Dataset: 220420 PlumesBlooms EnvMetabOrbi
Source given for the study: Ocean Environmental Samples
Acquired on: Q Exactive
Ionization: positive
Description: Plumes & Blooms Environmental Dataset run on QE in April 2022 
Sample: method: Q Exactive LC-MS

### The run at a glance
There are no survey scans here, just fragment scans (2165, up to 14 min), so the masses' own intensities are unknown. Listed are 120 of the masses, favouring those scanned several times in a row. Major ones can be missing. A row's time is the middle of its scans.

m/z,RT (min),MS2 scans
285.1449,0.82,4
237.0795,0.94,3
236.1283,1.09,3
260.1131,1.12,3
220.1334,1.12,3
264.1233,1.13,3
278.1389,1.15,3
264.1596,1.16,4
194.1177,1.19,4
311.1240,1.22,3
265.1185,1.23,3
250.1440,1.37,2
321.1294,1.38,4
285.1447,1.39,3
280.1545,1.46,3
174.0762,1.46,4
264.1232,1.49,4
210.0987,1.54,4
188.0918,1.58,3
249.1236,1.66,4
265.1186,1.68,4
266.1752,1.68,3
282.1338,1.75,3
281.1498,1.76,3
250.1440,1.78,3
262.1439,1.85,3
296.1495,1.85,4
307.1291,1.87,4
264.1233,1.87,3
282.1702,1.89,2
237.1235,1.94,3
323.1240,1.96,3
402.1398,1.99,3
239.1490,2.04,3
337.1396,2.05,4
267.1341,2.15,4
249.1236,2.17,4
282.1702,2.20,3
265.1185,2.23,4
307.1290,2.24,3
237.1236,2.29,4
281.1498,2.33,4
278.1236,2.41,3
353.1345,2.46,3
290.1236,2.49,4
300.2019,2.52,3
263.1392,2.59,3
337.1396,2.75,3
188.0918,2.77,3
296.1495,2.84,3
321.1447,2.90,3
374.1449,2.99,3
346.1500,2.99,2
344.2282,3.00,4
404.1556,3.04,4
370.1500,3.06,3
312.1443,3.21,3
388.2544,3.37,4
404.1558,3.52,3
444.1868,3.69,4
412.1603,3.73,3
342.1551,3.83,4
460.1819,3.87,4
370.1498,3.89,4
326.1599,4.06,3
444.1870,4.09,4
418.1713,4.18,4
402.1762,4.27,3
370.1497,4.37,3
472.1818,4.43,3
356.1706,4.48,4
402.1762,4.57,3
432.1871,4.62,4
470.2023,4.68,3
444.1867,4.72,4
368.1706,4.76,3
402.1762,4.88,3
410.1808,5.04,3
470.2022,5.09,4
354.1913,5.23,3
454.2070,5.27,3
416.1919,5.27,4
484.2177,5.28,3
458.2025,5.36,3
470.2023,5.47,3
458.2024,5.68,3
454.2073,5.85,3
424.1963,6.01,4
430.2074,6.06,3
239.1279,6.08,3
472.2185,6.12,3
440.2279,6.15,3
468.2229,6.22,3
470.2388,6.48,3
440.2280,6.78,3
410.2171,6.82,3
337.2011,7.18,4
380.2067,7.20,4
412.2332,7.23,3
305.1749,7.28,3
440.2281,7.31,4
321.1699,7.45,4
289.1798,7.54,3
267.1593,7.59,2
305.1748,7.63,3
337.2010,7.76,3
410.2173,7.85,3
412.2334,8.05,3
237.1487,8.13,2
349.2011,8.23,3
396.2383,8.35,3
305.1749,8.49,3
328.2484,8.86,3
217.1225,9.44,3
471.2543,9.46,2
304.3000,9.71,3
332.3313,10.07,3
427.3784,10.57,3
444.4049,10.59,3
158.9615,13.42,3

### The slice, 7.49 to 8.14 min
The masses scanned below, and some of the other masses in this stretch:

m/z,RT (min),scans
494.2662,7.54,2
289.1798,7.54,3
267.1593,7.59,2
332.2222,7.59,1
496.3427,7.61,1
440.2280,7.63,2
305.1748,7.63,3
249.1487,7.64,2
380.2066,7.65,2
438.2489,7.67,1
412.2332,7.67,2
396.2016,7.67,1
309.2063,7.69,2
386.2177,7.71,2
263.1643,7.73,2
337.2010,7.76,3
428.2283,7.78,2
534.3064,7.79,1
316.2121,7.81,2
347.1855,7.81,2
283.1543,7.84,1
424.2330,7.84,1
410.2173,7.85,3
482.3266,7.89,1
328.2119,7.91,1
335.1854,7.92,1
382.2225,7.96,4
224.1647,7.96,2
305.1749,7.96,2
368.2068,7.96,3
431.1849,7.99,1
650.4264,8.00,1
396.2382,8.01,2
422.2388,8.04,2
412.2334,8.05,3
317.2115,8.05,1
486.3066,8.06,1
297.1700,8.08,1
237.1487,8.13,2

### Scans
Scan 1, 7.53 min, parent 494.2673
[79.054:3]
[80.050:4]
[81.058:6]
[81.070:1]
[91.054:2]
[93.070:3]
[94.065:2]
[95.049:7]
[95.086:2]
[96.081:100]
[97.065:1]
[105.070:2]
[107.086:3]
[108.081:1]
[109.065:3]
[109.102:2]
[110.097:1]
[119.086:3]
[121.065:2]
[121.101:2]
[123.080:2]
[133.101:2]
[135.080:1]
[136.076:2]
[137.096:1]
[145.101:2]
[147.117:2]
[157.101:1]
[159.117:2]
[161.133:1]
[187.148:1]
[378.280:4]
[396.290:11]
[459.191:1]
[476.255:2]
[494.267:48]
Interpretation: Precursor loses H3PO4 to 396.290. Formula candidates: C26H41NO6P+, score 0.83. The first would be C26H40NO6P as [M+H]+. Under C26H41NO6P+: assigned product ions: 396.290 C26H38NO2+, 96.081 C6H10N+, 95.049 C6H7O+.

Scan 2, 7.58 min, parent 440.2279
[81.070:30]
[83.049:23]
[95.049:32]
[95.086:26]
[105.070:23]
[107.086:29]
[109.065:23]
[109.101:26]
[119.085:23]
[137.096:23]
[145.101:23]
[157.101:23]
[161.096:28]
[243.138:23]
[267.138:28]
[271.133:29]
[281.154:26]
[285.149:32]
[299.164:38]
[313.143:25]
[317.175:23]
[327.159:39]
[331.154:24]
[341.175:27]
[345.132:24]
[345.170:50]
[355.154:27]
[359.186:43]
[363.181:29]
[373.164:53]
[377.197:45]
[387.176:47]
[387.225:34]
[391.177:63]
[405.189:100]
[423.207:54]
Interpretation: Composition C22H34NO8+; not identified further.
Peaks: 81.070: C6H9+; 83.049: C5H7O+; 95.049: C6H7O+; 95.086: C7H11+; 105.070: C8H9+; 107.086: C8H11+; 109.065: C7H9O+; 109.101: C8H13+; 119.085: C9H11+; 137.096: C9H13O+; 145.101: C11H13+; 157.101: C12H13+; 161.096: C11H13O+; 243.138: C16H19O2+; 281.154: C19H21O2+; 299.164: C19H23O3+; 313.143: C19H21O4+; 317.175: C19H25O4+; 327.159: C20H23O4+; 331.154: C19H23O5+; 341.175: C21H25O4+; 345.170: C20H25O5+; 355.154: C21H23O5+; 359.186: C21H27O5+; 363.181: C20H27O6+; 373.164: C21H25O6+; 377.197: C21H29O6+; 387.225: C19H33NO7+•

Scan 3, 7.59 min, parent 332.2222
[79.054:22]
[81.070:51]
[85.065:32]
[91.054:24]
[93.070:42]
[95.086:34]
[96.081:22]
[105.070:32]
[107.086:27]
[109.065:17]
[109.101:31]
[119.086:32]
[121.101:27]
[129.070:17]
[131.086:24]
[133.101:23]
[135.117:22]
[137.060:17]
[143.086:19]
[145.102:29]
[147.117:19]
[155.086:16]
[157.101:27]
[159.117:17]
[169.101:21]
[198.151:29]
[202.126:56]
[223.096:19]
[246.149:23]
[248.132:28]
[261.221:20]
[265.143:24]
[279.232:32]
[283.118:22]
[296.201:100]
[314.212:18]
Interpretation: Composition C20H30NO3+; not identified further.
Peaks: 79.054: C6H7+; 81.070: C6H9+; 85.065: C5H9O+; 91.054: C7H7+; 93.070: C7H9+; 95.086: C7H11+; 96.081: C6H10N+; 105.070: C8H9+; 107.086: C8H11+; 109.065: C7H9O+; 109.101: C8H13+; 119.086: C9H11+; 121.101: C9H13+; 129.070: C10H9+; 131.086: C10H11+; 133.101: C10H13+; 135.117: C10H15+; 137.060: C8H9O2+; 143.086: C11H11+; 145.102: C11H13+; 147.117: C11H15+; 155.086: C12H11+; 157.101: C12H13+; 159.117: C12H15+; 169.101: C13H13+; 246.149: C15H20NO2+; 261.221: C18H29O+; 296.201: C20H26NO+; 314.212: C20H28NO2+

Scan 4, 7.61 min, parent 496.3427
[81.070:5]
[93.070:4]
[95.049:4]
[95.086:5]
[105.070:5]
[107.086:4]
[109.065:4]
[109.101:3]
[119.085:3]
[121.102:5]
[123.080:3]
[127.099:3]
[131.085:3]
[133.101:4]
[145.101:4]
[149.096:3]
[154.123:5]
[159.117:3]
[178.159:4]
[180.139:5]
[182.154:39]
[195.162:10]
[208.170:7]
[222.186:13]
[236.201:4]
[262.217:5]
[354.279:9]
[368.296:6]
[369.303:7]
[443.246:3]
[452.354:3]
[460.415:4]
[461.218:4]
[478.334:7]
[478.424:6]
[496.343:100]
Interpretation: Ion formula probably C31H46NO4+.
Peaks: 81.070: C6H9+; 93.070: C7H9+; 95.049: C6H7O+; 95.086: C7H11+; 105.070: C8H9+; 107.086: C8H11+; 109.065: C7H9O+; 109.101: C8H13+; 119.085: C9H11+; 121.102: C9H13+; 123.080: C8H11O+; 131.085: C10H11+; 133.101: C10H13+; 145.101: C11H13+; 149.096: C10H13O+; 154.123: C9H16NO+; 159.117: C12H15+; 178.159: C12H20N+; 180.139: C11H18NO+; 182.154: C11H20NO+; 208.170: C13H22NO+; 222.186: C14H24NO+; 236.201: C15H26NO+; 262.217: C17H28NO+; 354.279: C24H36NO+; 369.303: C25H39NO+•; 496.343: C31H46NO4+ precursor

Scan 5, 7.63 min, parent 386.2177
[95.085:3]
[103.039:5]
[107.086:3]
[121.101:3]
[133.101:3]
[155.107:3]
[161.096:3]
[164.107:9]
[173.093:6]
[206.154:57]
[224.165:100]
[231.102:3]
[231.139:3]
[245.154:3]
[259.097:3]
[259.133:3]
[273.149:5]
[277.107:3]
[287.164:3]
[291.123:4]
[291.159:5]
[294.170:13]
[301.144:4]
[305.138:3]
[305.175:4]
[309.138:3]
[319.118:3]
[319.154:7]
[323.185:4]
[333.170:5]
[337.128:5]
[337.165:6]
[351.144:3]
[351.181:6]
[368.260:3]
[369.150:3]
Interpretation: Ion C19H32NO7+, likely [M+H]+ of C19H31NO7; structure open.
Peaks: 103.039: C4H7O3+; 164.107: C10H14NO+; 206.154: C13H20NO+; 224.165: C13H22NO2+; 273.149: C17H21O3+; 291.123: C16H19O5+; 291.159: C17H23O4+; 294.170: C16H24NO4+; 305.175: C18H25O4+; 319.154: C18H23O5+; 333.170: C19H25O5+; 337.165: C18H25O6+; 351.181: C19H27O6+

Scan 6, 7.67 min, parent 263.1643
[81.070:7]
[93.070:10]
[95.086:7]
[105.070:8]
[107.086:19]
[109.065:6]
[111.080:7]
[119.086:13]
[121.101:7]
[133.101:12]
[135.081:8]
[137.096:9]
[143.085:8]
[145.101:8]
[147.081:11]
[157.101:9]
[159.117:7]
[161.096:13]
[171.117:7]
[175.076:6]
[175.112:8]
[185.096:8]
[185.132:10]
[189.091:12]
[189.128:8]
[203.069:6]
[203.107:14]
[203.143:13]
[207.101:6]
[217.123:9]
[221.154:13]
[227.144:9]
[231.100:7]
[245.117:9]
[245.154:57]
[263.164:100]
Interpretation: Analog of Damsin (C=C1C(=O)OC2C1CCC(C)C1CCC(=O)C12C); mass difference +14.0157, +CH2. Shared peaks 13, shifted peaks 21. That gives C16H22O3 ([M+H]+). The link is tentative.
Peaks: 81.070: C6H9+; 93.070: C7H9+; 95.086: C7H11+; 105.070: C8H9+; 107.086: C8H11+; 109.065: C7H9O+; 111.080: C7H11O+; 119.086: C9H11+; 121.101: C9H13+; 133.101: C10H13+; 135.081: C9H11O+; 137.096: C9H13O+; 143.085: C11H11+; 145.101: C11H13+; 147.081: C10H11O+; 157.101: C12H13+; 159.117: C12H15+; 161.096: C11H13O+; 171.117: C13H15+; 175.076: C11H11O2+; 175.112: C12H15O+; 185.096: C13H13O+; 185.132: C14H17+; 189.091: C12H13O2+; 189.128: C13H17O+; 203.107: C13H15O2+; 203.143: C14H19O+; 227.144: C16H19O+; 245.154: C16H21O2+; 263.164: C16H23O3+ precursor

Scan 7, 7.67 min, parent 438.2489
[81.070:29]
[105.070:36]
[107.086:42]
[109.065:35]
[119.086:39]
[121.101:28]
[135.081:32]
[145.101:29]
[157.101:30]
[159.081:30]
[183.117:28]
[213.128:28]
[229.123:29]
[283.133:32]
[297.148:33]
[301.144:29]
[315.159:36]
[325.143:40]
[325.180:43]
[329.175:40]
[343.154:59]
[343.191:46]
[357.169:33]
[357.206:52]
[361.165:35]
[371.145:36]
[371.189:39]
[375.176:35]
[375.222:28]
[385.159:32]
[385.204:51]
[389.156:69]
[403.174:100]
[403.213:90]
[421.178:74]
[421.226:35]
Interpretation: Ion C23H36NO7+, likely [M+NH4]+ of C23H32O7; structure open.
Peaks: 81.070: C6H9+; 105.070: C8H9+; 107.086: C8H11+; 109.065: C7H9O+; 119.086: C9H11+; 121.101: C9H13+; 135.081: C9H11O+; 145.101: C11H13+; 157.101: C12H13+; 159.081: C11H11O+; 183.117: C14H15+; 213.128: C15H17O+; 229.123: C15H17O2+; 325.143: C20H21O4+; 325.180: C21H25O3+; 329.175: C20H25O4+; 343.154: C20H23O5+; 343.191: C21H27O4+; 357.206: C22H29O4+; 361.165: C20H25O6+

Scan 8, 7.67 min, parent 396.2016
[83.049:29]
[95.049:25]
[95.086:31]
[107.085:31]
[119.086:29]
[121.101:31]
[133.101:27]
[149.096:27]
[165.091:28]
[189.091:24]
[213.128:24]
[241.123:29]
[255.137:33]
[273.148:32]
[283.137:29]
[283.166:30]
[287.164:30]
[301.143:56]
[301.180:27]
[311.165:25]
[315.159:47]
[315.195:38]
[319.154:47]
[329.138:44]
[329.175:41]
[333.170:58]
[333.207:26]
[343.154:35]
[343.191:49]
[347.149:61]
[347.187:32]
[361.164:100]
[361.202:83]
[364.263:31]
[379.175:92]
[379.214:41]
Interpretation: Ion C20H30NO7+, likely [M+NH4]+ of C20H26O7; structure open. A better scan would help confirm this.
Peaks: 83.049: C5H7O+; 95.049: C6H7O+; 95.086: C7H11+; 107.085: C8H11+; 119.086: C9H11+; 121.101: C9H13+; 133.101: C10H13+; 149.096: C10H13O+; 165.091: C10H13O2+; 189.091: C12H13O2+; 213.128: C15H17O+; 255.137: C17H19O2+; 273.148: C17H21O3+; 287.164: C18H23O3+; 301.143: C18H21O4+; 301.180: C19H25O3+; 315.159: C19H23O4+; 319.154: C18H23O5+; 329.138: C19H21O5+; 333.170: C19H25O5+; 343.154: C20H23O5+; 347.149: C19H23O6+; 361.164: C20H25O6+; 379.175: C20H27O7+

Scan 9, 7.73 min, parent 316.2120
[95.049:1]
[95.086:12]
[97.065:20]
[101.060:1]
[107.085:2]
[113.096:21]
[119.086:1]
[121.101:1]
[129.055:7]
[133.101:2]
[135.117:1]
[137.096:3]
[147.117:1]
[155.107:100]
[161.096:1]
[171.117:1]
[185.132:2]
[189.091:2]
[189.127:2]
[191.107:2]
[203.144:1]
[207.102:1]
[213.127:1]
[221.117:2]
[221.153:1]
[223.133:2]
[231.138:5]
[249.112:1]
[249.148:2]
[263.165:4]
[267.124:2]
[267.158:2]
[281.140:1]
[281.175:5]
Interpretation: Ion C16H30NO5+, likely [M+NH4]+ of C16H26O5; structure open.
Peaks: 95.086: C7H11+; 97.065: C6H9O+; 113.096: C7H13O+; 129.055: C6H9O3+; 155.107: C9H15O2+; 231.138: C15H19O2+; 263.165: C16H23O3+; 281.175: C16H25O4+

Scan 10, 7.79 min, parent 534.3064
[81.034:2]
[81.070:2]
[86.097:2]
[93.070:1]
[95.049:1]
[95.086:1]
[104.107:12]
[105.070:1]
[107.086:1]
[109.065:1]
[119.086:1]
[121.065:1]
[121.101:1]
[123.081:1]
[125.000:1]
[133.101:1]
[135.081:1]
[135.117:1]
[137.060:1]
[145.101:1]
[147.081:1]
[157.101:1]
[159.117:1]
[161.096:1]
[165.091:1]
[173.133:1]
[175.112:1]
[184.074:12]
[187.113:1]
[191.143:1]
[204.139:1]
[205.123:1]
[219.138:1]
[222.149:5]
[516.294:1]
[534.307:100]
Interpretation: Formula C29H43NO8 ([M+H]+), rings plus double bonds: 9. No structure assigned.
Peaks: 81.034: C5H5O+; 81.070: C6H9+; 86.097: C5H12N+; 93.070: C7H9+; 95.049: C6H7O+; 95.086: C7H11+; 104.107: C5H14NO+; 105.070: C8H9+; 107.086: C8H11+; 109.065: C7H9O+; 119.086: C9H11+; 121.065: C8H9O+; 121.101: C9H13+; 123.081: C8H11O+; 133.101: C10H13+; 135.081: C9H11O+; 135.117: C10H15+; 137.060: C8H9O2+; 145.101: C11H13+; 147.081: C10H11O+; 157.101: C12H13+; 159.117: C12H15+; 161.096: C11H13O+; 165.091: C10H13O2+; 173.133: C13H17+; 175.112: C12H15O+; 187.113: C13H15O+; 191.143: C13H19O+; 204.139: C13H18NO+; 205.123: C13H17O2+; 219.138: C14H19O2+; 222.149: C13H20NO2+; 534.307: C29H44NO8+ precursor

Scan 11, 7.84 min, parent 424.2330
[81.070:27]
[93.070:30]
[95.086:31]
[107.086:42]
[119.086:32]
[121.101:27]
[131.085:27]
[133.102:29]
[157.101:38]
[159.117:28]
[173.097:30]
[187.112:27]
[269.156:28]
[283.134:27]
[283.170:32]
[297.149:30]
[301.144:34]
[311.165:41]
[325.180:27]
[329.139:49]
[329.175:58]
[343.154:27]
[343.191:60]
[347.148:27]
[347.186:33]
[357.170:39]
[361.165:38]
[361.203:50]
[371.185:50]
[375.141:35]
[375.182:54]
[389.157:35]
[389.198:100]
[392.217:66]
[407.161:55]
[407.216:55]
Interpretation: Ion C22H34NO7+, likely [M+NH4]+ of C22H30O7; structure open.
Peaks: 81.070: C6H9+; 93.070: C7H9+; 95.086: C7H11+; 107.086: C8H11+; 119.086: C9H11+; 121.101: C9H13+; 131.085: C10H11+; 133.102: C10H13+; 157.101: C12H13+; 159.117: C12H15+; 173.097: C12H13O+; 187.112: C13H15O+; 283.170: C19H23O2+; 297.149: C19H21O3+; 311.165: C20H23O3+; 325.180: C21H25O3+; 329.139: C19H21O5+; 329.175: C20H25O4+; 343.154: C20H23O5+; 343.191: C21H27O4+; 347.186: C20H27O5+; 357.170: C21H25O5+; 361.165: C20H25O6+; 371.185: C22H27O5+

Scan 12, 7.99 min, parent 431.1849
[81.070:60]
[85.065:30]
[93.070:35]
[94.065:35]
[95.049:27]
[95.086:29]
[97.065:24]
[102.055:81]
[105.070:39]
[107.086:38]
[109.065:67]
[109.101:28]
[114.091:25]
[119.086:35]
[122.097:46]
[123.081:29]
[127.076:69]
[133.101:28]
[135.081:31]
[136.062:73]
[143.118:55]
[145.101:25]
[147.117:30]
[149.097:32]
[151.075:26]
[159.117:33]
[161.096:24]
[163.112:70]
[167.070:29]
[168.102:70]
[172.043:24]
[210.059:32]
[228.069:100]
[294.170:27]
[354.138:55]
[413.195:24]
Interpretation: Ion formula probably C19H31N2O7S+.
Peaks: 81.070: C6H9+; 85.065: C5H9O+; 93.070: C7H9+; 94.065: C6H8N+; 95.049: C6H7O+; 95.086: C7H11+; 97.065: C6H9O+; 102.055: C4H8NO2+; 105.070: C8H9+; 107.086: C8H11+; 109.065: C7H9O+; 109.101: C8H13+; 114.091: C6H12NO+; 119.086: C9H11+; 122.097: C8H12N+; 123.081: C8H11O+; 127.076: C7H11O2+; 133.101: C10H13+; 135.081: C9H11O+; 143.118: C7H15N2O+; 145.101: C11H13+; 147.117: C11H15+; 149.097: C10H13O+; 151.075: C9H11O2+; 159.117: C12H15+; 161.096: C11H13O+; 163.112: C11H15O+; 167.070: C9H11O3+; 168.102: C9H14NO2+; 172.043: C7H10NO2S+; 210.059: C10H12NO2S+; 228.069: C10H14NO3S+; 294.170: C16H24NO4+; 354.138: C17H24NO5S+

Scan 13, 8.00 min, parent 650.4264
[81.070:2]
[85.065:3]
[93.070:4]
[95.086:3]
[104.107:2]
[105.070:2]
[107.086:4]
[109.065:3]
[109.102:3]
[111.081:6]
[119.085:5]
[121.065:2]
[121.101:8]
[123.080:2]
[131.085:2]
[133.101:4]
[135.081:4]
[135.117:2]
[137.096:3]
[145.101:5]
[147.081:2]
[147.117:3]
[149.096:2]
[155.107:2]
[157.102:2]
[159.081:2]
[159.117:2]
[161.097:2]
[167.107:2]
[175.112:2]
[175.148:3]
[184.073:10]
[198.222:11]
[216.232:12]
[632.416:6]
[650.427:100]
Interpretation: The ion is best explained as C36H60NO9+.
Peaks: 81.070: C6H9+; 85.065: C5H9O+; 93.070: C7H9+; 95.086: C7H11+; 104.107: C5H14NO+; 105.070: C8H9+; 107.086: C8H11+; 109.065: C7H9O+; 109.102: C8H13+; 111.081: C7H11O+; 119.085: C9H11+; 121.065: C8H9O+; 121.101: C9H13+; 123.080: C8H11O+; 131.085: C10H11+; 133.101: C10H13+; 135.081: C9H11O+; 135.117: C10H15+; 137.096: C9H13O+; 145.101: C11H13+; 147.081: C10H11O+; 147.117: C11H15+; 149.096: C10H13O+; 155.107: C9H15O2+; 157.102: C12H13+; 159.081: C11H11O+; 159.117: C12H15+; 167.107: C10H15O2+; 175.112: C12H15O+; 175.148: C13H19+; 198.222: C13H28N+; 216.232: C13H30NO+; 632.416: C36H58NO8+; 650.427: C36H60NO9+ precursor

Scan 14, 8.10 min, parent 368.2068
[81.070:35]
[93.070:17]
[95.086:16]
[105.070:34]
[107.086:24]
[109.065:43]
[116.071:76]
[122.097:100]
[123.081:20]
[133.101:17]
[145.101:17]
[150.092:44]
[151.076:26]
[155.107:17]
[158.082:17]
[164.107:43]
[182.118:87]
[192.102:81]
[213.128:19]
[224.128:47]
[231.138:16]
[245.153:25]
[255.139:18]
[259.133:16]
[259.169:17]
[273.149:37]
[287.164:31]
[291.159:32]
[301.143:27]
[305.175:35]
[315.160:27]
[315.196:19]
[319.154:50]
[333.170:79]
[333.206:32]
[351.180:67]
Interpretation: Composition C19H30NO6+; not identified further.
Peaks: 81.070: C6H9+; 93.070: C7H9+; 95.086: C7H11+; 105.070: C8H9+; 107.086: C8H11+; 109.065: C7H9O+; 123.081: C8H11O+; 133.101: C10H13+; 145.101: C11H13+; 150.092: C9H12NO+; 151.076: C9H11O2+; 155.107: C9H15O2+; 158.082: C7H12NO3+; 164.107: C10H14NO+; 182.118: C10H16NO2+; 192.102: C11H14NO2+; 224.128: C12H18NO3+; 231.138: C15H19O2+; 245.153: C16H21O2+; 255.139: C17H19O2+; 259.133: C16H19O3+; 259.169: C17H23O2+; 273.149: C17H21O3+; 287.164: C18H23O3+; 291.159: C17H23O4+; 301.143: C18H21O4+; 305.175: C18H25O4+; 315.160: C19H23O4+; 319.154: C18H23O5+; 333.170: C19H25O5+; 351.180: C19H27O6+

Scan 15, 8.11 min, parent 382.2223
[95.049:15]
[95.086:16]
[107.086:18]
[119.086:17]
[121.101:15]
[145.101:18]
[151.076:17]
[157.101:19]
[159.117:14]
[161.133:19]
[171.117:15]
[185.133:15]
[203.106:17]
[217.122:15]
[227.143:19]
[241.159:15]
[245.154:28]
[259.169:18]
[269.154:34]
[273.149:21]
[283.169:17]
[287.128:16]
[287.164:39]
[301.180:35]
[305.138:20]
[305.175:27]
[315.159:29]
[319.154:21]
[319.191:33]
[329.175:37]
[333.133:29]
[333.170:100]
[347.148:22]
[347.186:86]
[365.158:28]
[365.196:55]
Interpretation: Ion C20H32NO6+, likely [M+NH4]+ of C20H28O6; structure open.
Peaks: 95.049: C6H7O+; 95.086: C7H11+; 107.086: C8H11+; 119.086: C9H11+; 121.101: C9H13+; 145.101: C11H13+; 151.076: C9H11O2+; 157.101: C12H13+; 159.117: C12H15+; 161.133: C12H17+; 171.117: C13H15+; 185.133: C14H17+; 203.106: C13H15O2+; 217.122: C14H17O2+; 241.159: C17H21O+; 245.154: C16H21O2+; 259.169: C17H23O2+; 269.154: C18H21O2+; 273.149: C17H21O3+; 283.169: C19H23O2+; 287.128: C17H19O4+; 287.164: C18H23O3+; 301.180: C19H25O3+; 305.138: C17H21O5+; 305.175: C18H25O4+; 315.159: C19H23O4+; 319.154: C18H23O5+; 319.191: C19H27O4+; 329.175: C20H25O4+; 333.170: C19H25O5+; 347.186: C20H27O5+; 365.196: C20H29O6+

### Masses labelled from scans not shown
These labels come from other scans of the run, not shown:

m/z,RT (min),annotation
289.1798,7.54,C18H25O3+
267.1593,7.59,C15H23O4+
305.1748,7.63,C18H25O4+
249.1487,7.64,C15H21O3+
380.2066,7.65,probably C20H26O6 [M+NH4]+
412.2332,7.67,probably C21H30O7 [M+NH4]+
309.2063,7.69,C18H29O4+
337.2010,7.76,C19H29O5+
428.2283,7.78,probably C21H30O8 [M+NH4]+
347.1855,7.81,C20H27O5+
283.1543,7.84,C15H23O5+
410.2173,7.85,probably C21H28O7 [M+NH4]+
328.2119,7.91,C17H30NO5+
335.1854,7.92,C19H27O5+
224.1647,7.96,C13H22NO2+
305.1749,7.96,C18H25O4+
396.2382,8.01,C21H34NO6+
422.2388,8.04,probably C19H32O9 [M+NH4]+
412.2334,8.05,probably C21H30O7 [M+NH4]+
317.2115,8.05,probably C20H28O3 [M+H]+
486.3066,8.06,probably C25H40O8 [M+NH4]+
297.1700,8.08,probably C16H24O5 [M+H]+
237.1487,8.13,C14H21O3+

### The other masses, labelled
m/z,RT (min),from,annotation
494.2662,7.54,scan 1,unknown
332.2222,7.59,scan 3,C20H30NO3+
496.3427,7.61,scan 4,tentatively C31H46NO4+
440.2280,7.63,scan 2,C22H34NO8+
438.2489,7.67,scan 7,probably C23H32O7 [M+NH4]+
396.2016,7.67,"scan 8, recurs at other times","probably C20H26O7 [M+NH4]+ (perhaps background, or a peak's tail)"
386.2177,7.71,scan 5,probably C19H31NO7 [M+H]+
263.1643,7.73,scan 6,probably C16H22O3 [M+H]+
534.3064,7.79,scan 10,probably C29H43NO8 [M+H]+
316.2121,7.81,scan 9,probably C16H26O5 [M+NH4]+
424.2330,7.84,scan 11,probably C22H30O7 [M+NH4]+
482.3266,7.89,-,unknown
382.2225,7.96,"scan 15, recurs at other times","probably C20H28O6 [M+NH4]+ (perhaps background, or a peak's tail)"
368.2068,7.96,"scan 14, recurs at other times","C19H30NO6+ (perhaps background, or a peak's tail)"
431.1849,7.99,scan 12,tentatively C19H31N2O7S+
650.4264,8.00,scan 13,C36H60NO9+